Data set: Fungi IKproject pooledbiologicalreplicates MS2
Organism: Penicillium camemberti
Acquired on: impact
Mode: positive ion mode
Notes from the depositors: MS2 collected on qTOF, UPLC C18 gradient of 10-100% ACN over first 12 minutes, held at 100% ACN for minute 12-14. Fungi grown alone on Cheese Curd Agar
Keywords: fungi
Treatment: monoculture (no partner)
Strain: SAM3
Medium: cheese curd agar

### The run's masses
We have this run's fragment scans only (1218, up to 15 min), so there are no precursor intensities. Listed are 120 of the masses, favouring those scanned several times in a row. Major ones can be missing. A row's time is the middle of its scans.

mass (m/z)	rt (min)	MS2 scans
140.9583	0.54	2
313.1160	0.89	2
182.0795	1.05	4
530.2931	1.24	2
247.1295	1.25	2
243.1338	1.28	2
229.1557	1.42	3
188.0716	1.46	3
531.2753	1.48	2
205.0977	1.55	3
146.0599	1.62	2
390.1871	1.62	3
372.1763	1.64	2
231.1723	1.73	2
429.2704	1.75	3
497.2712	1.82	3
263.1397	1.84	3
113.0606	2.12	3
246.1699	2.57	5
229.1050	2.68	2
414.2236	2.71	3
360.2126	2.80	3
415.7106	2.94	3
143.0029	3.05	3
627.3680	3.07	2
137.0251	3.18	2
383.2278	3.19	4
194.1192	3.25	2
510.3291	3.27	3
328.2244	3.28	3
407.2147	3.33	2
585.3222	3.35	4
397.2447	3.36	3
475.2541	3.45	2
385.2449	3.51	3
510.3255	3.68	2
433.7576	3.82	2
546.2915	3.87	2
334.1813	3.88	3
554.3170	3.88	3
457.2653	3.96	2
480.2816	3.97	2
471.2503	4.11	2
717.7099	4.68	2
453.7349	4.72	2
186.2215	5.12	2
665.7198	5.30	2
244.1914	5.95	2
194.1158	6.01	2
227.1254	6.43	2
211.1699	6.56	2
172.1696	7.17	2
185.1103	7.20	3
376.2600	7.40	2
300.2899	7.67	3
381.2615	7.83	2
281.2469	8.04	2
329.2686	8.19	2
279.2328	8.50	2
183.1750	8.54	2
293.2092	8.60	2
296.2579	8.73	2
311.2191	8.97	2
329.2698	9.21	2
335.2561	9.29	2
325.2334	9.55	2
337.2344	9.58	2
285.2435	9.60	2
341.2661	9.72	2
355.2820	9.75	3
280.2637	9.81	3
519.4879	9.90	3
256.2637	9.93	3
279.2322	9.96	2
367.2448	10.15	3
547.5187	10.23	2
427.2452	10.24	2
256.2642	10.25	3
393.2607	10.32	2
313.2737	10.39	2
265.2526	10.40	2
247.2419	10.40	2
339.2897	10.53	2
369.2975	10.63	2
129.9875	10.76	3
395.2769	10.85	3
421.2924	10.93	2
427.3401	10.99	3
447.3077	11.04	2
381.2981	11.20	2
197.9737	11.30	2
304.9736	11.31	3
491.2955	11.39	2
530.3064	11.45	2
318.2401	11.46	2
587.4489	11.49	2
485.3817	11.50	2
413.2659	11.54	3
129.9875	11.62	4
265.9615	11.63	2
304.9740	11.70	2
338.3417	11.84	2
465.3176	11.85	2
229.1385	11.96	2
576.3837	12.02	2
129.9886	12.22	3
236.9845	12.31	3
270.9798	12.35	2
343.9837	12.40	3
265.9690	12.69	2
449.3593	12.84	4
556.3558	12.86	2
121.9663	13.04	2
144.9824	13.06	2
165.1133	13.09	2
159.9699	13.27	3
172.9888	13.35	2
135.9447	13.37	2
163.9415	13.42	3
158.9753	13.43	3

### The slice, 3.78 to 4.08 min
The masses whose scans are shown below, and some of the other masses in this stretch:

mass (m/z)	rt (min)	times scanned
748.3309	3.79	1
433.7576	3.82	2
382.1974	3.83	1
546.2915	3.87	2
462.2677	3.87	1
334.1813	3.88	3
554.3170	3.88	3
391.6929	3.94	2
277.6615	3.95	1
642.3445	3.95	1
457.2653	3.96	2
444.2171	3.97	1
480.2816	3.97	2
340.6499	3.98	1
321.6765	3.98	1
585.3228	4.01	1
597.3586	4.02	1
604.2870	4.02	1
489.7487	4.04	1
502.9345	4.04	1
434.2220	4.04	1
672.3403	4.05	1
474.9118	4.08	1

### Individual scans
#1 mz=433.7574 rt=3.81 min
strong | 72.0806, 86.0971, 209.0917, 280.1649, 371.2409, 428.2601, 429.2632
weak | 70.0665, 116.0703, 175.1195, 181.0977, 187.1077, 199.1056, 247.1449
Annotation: By mass alone: 116.0703 C5H10NO2+, 86.0971 C5H12N+, 72.0806 C4H10N+, 70.0665 C4H8N+. No confident formula. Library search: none.

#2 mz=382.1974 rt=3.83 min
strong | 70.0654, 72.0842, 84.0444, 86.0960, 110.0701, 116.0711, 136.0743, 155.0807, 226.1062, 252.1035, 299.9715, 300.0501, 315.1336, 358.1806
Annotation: By mass alone: 116.0711 C5H10NO2+, 86.0960 C5H12N+, 84.0444 C4H6NO+, 70.0654 C4H8N+. No confident formula. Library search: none.

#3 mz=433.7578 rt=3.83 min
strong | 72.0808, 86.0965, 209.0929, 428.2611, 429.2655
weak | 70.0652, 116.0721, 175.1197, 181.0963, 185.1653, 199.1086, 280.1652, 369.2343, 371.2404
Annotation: By mass alone: 116.0721 C5H10NO2+, 86.0965 C5H12N+, 72.0808 C4H10N+, 70.0652 C4H8N+. No confident formula. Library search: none.

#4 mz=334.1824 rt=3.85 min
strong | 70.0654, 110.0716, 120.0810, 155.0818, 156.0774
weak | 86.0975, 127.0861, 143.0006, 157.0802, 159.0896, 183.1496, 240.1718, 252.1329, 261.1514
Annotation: By mass alone: 120.0810 C8H10N+, 86.0975 C5H12N+, 70.0654 C4H8N+. No confident formula. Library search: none.

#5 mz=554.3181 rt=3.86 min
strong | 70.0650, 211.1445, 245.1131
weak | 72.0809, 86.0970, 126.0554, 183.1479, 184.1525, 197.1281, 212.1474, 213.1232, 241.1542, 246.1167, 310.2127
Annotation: Likely formula C26H43N5O8 ([M+H]+, ion C26H44N5O8+).
Annotated peaks: 310.2127 C16H28N3O3+; 245.1131 C10H17N2O5+; 213.1232 C10H17N2O3+; 211.1445 C11H19N2O2+; 197.1281 C10H17N2O2+; 126.0554 C6H8NO2+; 86.0970 C5H12N+; 72.0809 C4H10N+; 70.0650 C4H8N+
Structure candidates for C26H43N5O8 [M+H]+, most likely first: CC(C)CC(N)C(=O)N1CCCC1C(=O)NC(C(=O)N1CCCC1C(=O)NC(CCC(=O)O)C(=O)O)C(C)C (in silico): 0.09; CCC(C)C(N)C(=O)N1CCCC1C(=O)NC(C(=O)N1CCCC1C(=O)NC(CCC(=O)O)C(=O)O)C(C)C (in silico): 0.03; other: 0.88

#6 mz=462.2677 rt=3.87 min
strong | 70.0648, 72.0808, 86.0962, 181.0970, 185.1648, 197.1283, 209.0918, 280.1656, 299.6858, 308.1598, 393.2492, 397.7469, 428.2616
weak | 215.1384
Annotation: By mass alone: 86.0962 C5H12N+, 72.0808 C4H10N+, 70.0648 C4H8N+. No confident formula. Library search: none.

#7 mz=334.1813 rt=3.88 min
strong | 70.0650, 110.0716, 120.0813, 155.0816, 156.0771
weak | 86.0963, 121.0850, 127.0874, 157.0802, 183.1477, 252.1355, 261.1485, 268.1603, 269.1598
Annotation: By mass alone: 127.0874 C6H11N2O+, 120.0813 C8H10N+, 86.0963 C5H12N+, 70.0650 C4H8N+. No confident formula. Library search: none.

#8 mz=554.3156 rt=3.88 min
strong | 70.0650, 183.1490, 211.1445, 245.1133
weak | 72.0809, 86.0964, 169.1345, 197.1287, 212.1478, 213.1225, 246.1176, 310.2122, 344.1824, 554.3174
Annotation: Likely formula C26H43N5O8 ([M+H]+, ion C26H44N5O8+). This scan alone may not settle the call.
Annotated peaks: 554.3174 C26H44N5O8+ (precursor); 310.2122 C16H28N3O3+; 245.1133 C10H17N2O5+; 211.1445 C11H19N2O2+; 183.1490 C10H19N2O+; 86.0964 C5H12N+; 72.0809 C4H10N+; 70.0650 C4H8N+

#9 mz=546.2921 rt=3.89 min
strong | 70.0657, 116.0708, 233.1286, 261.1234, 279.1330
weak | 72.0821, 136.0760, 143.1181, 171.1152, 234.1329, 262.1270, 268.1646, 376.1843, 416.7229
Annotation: Tentatively CC(N)C(=O)NC(C(=O)N1CCCC1C(=O)NC(Cc1ccc(O)cc1)C(=O)N1CCCC1C(=O)O)C(C)C or a related isomer (C27H39N5O7, [M+H]+). Class: Polypeptides.
Annotated peaks: 376.1843 C14H26N5O7+; 261.1234 C14H17N2O3+; 233.1286 C13H17N2O2+; 143.1181 C7H15N2O+; 136.0760 C8H10NO+; 116.0708 C5H10NO2+; 72.0821 C4H10N+; 70.0657 C4H8N+

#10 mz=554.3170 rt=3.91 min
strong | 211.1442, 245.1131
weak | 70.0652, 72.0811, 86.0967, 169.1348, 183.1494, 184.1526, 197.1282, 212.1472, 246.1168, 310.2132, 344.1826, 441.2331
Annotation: Likely formula C26H43N5O8 ([M+H]+, ion C26H44N5O8+).
Annotated peaks: 310.2132 C16H28N3O3+; 245.1131 C10H17N2O5+; 211.1442 C11H19N2O2+; 197.1282 C10H17N2O2+; 183.1494 C10H19N2O+; 72.0811 C4H10N+; 70.0652 C4H8N+
Structure candidates for C26H43N5O8 [M+H]+, most likely first: CC(C)CC(N)C(=O)N1CCCC1C(=O)NC(C(=O)N1CCCC1C(=O)NC(CCC(=O)O)C(=O)O)C(C)C (in silico): 0.09; CCC(C)C(N)C(=O)N1CCCC1C(=O)NC(C(=O)N1CCCC1C(=O)NC(CCC(=O)O)C(=O)O)C(C)C (in silico): 0.03; other: 0.88

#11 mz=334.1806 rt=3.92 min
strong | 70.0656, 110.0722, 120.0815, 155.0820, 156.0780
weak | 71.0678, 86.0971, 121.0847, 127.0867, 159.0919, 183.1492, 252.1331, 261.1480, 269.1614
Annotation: By mass alone: 159.0919 C10H11N2+, 120.0815 C8H10N+, 86.0971 C5H12N+, 70.0656 C4H8N+. No confident formula. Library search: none.

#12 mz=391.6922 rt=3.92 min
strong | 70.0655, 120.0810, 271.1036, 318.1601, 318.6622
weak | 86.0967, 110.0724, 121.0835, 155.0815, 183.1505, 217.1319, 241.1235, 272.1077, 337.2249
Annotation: By mass alone: 120.0810 C8H10N+, 86.0967 C5H12N+, 70.0655 C4H8N+. No confident formula. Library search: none.

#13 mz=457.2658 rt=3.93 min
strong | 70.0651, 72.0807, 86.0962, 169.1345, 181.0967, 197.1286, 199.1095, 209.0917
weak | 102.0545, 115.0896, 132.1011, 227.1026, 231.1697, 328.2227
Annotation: Likely formula C21H36N4O7 ([M+H]+, ion C21H37N4O7+). Class: Polypeptides.
Annotated peaks: 328.2227 C16H30N3O4+; 231.1697 C11H23N2O3+; 227.1026 C10H15N2O4+; 209.0917 C10H13N2O3+; 199.1095 C9H15N2O3+; 197.1286 C10H17N2O2+; 181.0967 C9H13N2O2+; 169.1345 C9H17N2O+; 102.0545 C4H8NO2+; 86.0962 C5H12N+; 72.0807 C4H10N+; 70.0651 C4H8N+
Structure candidates for C21H36N4O7 [M+H]+, most likely first: CC(C)CC(NC(=O)C(NC(=O)C1CCCN1C(=O)C(N)CCC(=O)O)C(C)C)C(=O)O (in silico): 0.13; CCC(C)C(NC(=O)C(NC(=O)C1CCCN1C(=O)C(N)CCC(=O)O)C(C)C)C(=O)O (in silico): 0.06; other: 0.81

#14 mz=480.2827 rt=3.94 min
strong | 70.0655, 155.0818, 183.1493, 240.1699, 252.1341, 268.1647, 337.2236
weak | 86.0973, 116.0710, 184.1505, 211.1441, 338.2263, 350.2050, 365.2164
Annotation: Tentatively CCC(C)C(NC(=O)C1CCCN1C(=O)CNC(=O)C1CCCN1)C(=O)N1CCCC1C(=O)O or a related isomer (C23H37N5O6, [M+H]+). Class: Polypeptides.
Annotated peaks: 350.2050 C13H28N5O6+; 337.2236 C17H29N4O3+; 268.1647 C13H22N3O3+; 252.1341 C12H18N3O3+; 240.1699 C12H22N3O2+; 211.1441 C11H19N2O2+; 183.1493 C10H19N2O+; 155.0818 C7H11N2O2+; 116.0710 C5H10NO2+; 86.0973 C5H12N+; 70.0655 C4H8N+

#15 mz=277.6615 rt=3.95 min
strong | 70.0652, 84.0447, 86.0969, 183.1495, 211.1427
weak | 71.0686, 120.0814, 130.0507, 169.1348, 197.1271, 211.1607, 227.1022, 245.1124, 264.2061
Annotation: By mass alone: 70.0652 C4H8N+. No confident formula. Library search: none.

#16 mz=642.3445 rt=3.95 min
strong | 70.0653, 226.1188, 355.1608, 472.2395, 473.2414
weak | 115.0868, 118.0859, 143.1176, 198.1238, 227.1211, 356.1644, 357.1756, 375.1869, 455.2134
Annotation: Likely formula C28H47N7O10 ([M+H]+, ion C28H48N7O10+). Class: Polypeptides.
Annotated peaks: 226.1188 C10H16N3O3+; 198.1238 C9H16N3O2+; 143.1176 C7H15N2O+; 118.0859 C5H12NO2+; 115.0868 C5H11N2O+; 70.0653 C4H8N+
Structure candidates for C28H47N7O10 [M+H]+, most likely first: CCC(C)C(NC(=O)CN)C(=O)N1CCCC1C(=O)NC(CCC(N)=O)C(=O)NC(CCC(=O)O)C(=O)NC(C(=O)O)C(C)C (in silico): 0.10; other: 0.90

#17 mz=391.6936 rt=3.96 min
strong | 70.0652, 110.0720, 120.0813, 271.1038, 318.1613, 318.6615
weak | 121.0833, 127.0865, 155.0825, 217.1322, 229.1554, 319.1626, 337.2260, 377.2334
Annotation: By mass alone: 120.0813 C8H10N+, 70.0652 C4H8N+. No confident formula. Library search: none.

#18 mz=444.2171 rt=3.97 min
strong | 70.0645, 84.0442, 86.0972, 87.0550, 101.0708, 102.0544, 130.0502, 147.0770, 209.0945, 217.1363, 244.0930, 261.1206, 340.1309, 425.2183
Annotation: By mass alone: 130.0502 C5H8NO3+, 102.0544 C4H8NO2+, 101.0708 C4H9N2O+, 87.0550 C3H7N2O+, 86.0972 C5H12N+, 84.0442 C4H6NO+, 70.0645 C4H8N+. No confident formula. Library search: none.

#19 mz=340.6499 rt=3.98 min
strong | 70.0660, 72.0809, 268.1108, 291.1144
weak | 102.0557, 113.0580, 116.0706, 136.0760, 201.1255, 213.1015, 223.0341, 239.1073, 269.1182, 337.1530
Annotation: By mass alone: 116.0706 C5H10NO2+, 102.0557 C4H8NO2+, 72.0809 C4H10N+, 70.0660 C4H8N+. No confident formula. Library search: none.

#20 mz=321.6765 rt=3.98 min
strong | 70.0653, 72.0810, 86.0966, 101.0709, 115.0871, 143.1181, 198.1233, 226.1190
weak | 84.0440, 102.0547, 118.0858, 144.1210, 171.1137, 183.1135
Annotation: By mass alone: 118.0858 C5H12NO2+, 115.0871 C5H11N2O+, 102.0547 C4H8NO2+, 101.0709 C4H9N2O+, 86.0966 C5H12N+, 84.0440 C4H6NO+, 72.0810 C4H10N+, 70.0653 C4H8N+. No confident formula. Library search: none.

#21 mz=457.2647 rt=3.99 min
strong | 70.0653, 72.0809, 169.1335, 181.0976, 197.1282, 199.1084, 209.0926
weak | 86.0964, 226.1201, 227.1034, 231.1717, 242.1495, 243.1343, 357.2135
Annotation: Likely formula C21H36N4O7 ([M+H]+, ion C21H37N4O7+).
Annotated peaks: 357.2135 C16H29N4O5+; 243.1343 C11H19N2O4+; 242.1495 C11H20N3O3+; 231.1717 C11H23N2O3+; 227.1034 C10H15N2O4+; 226.1201 C10H16N3O3+; 209.0926 C10H13N2O3+; 199.1084 C9H15N2O3+; 197.1282 C10H17N2O2+; 181.0976 C9H13N2O2+; 169.1335 C9H17N2O+; 86.0964 C5H12N+; 72.0809 C4H10N+; 70.0653 C4H8N+
Structure candidates for C21H36N4O7 [M+H]+, most likely first: CC(C)CC(NC(=O)C(NC(=O)C1CCCN1C(=O)C(N)CCC(=O)O)C(C)C)C(=O)O (in silico): 0.13; CCC(C)C(NC(=O)C(NC(=O)C1CCCN1C(=O)C(N)CCC(=O)O)C(C)C)C(=O)O (in silico): 0.06; other: 0.81

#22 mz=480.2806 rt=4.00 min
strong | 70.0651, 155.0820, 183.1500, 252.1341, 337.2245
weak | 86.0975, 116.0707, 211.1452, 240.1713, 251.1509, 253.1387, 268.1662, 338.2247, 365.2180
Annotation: Tentatively CCC(C)C(NC(=O)C1CCCN1C(=O)CNC(=O)C1CCCN1)C(=O)N1CCCC1C(=O)O or a related isomer (C23H37N5O6, [M+H]+).
Annotated peaks: 365.2180 C18H29N4O4+; 338.2247 C21H28N3O+; 337.2245 C17H29N4O3+; 268.1662 C13H22N3O3+; 252.1341 C12H18N3O3+; 240.1713 C12H22N3O2+; 211.1452 C11H19N2O2+; 183.1500 C10H19N2O+; 155.0820 C7H11N2O2+; 116.0707 C5H10NO2+; 86.0975 C5H12N+; 70.0651 C4H8N+

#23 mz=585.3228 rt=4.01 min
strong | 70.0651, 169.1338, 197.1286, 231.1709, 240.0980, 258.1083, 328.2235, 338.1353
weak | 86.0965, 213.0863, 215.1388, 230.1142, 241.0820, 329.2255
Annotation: Tentatively CC(C)CC(NC(=O)C(NC(=O)C1CCCN1C(=O)C(CCC(=O)O)NC(=O)C(N)CCC(N)=O)C(C)C)C(=O)O or a related isomer (C26H44N6O9, [M+H]+). Class: Carboxylic acids and derivatives.
Annotated peaks: 338.1353 C15H20N3O6+; 328.2235 C16H30N3O4+; 258.1083 C10H16N3O5+; 241.0820 C10H13N2O5+; 240.0980 C10H14N3O4+; 231.1709 C11H23N2O3+; 230.1142 C9H16N3O4+; 215.1388 C10H19N2O3+; 197.1286 C10H17N2O2+; 169.1338 C9H17N2O+; 86.0965 C5H12N+; 70.0651 C4H8N+
Structure candidates for C26H44N6O9 [M+H]+, most likely first: CC(C)CC(NC(=O)C(NC(=O)C1CCCN1C(=O)C(CCC(=O)O)NC(=O)C(N)CCC(N)=O)C(C)C)C(=O)O: 0.34; other: 0.66

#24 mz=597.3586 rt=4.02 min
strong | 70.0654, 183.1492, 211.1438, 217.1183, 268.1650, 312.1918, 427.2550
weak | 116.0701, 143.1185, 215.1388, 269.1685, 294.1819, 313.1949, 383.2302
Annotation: Likely formula C28H48N6O8 ([M+H]+, ion C28H49N6O8+). Class: Polypeptides.
Annotated peaks: 383.2302 C18H31N4O5+; 312.1918 C15H26N3O4+; 294.1819 C15H24N3O3+; 217.1183 C9H17N2O4+; 215.1388 C10H19N2O3+; 211.1438 C11H19N2O2+; 183.1492 C10H19N2O+; 143.1185 C7H15N2O+; 116.0701 C5H10NO2+; 70.0654 C4H8N+

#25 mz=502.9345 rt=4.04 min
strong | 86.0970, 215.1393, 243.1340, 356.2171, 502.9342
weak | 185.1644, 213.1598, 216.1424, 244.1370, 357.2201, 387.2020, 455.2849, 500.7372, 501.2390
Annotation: By mass alone: 86.0970 C5H12N+. No confident formula. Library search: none.

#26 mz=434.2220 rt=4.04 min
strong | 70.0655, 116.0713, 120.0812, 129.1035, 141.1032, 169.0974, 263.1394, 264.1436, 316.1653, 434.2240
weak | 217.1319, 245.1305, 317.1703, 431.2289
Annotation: By mass alone: 141.1032 C7H13N2O+, 129.1035 C6H13N2O+, 120.0812 C8H10N+, 116.0713 C5H10NO2+, 70.0655 C4H8N+. No confident formula. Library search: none.

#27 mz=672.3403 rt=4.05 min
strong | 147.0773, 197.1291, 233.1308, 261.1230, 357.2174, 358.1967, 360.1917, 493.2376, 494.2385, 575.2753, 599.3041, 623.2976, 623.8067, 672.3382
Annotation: Best ion formula, uncertain: C37H46N5O7+.
Annotated peaks: 672.3382 C37H46N5O7+ (precursor); 575.2753 C33H39N2O7+ loss of C4H7N3; 494.2385 C26H32N5O5+; 360.1917 C19H26N3O4+; 358.1967 C16H28N3O6+; 357.2174 C21H29N2O3+; 233.1308 C13H17N2O2+; 197.1291 C10H17N2O2+; 147.0773 C5H11N2O3+

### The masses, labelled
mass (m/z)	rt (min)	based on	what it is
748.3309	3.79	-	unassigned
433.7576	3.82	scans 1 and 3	unassigned
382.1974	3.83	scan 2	unassigned
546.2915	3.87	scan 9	tentatively CC(N)C(=O)NC(C(=O)N1CCCC1C(=O)NC(Cc1ccc(O)cc1)C(=O)N1CCCC1C(=O)O)C(C)C or an isomer, C27H39N5O7 [M+H]+
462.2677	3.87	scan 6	unassigned
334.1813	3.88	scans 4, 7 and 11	unassigned
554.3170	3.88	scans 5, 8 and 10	probably C26H43N5O8 [M+H]+
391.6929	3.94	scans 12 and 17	unassigned
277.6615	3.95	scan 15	unassigned
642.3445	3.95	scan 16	probably C28H47N7O10 [M+H]+
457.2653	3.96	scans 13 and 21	probably C21H36N4O7 [M+H]+
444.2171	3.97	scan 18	unassigned
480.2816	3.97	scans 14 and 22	tentatively CCC(C)C(NC(=O)C1CCCN1C(=O)CNC(=O)C1CCCN1)C(=O)N1CCCC1C(=O)O or an isomer, C23H37N5O6 [M+H]+
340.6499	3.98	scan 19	unassigned
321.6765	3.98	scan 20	unassigned
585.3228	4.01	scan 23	tentatively CC(C)CC(NC(=O)C(NC(=O)C1CCCN1C(=O)C(CCC(=O)O)NC(=O)C(N)CCC(N)=O)C(C)C)C(=O)O or an isomer, C26H44N6O9 [M+H]+
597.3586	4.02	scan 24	probably C28H48N6O8 [M+H]+
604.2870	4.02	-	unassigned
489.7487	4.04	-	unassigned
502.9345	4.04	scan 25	unassigned
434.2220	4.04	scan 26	unassigned
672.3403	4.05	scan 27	tentatively C37H46N5O7+
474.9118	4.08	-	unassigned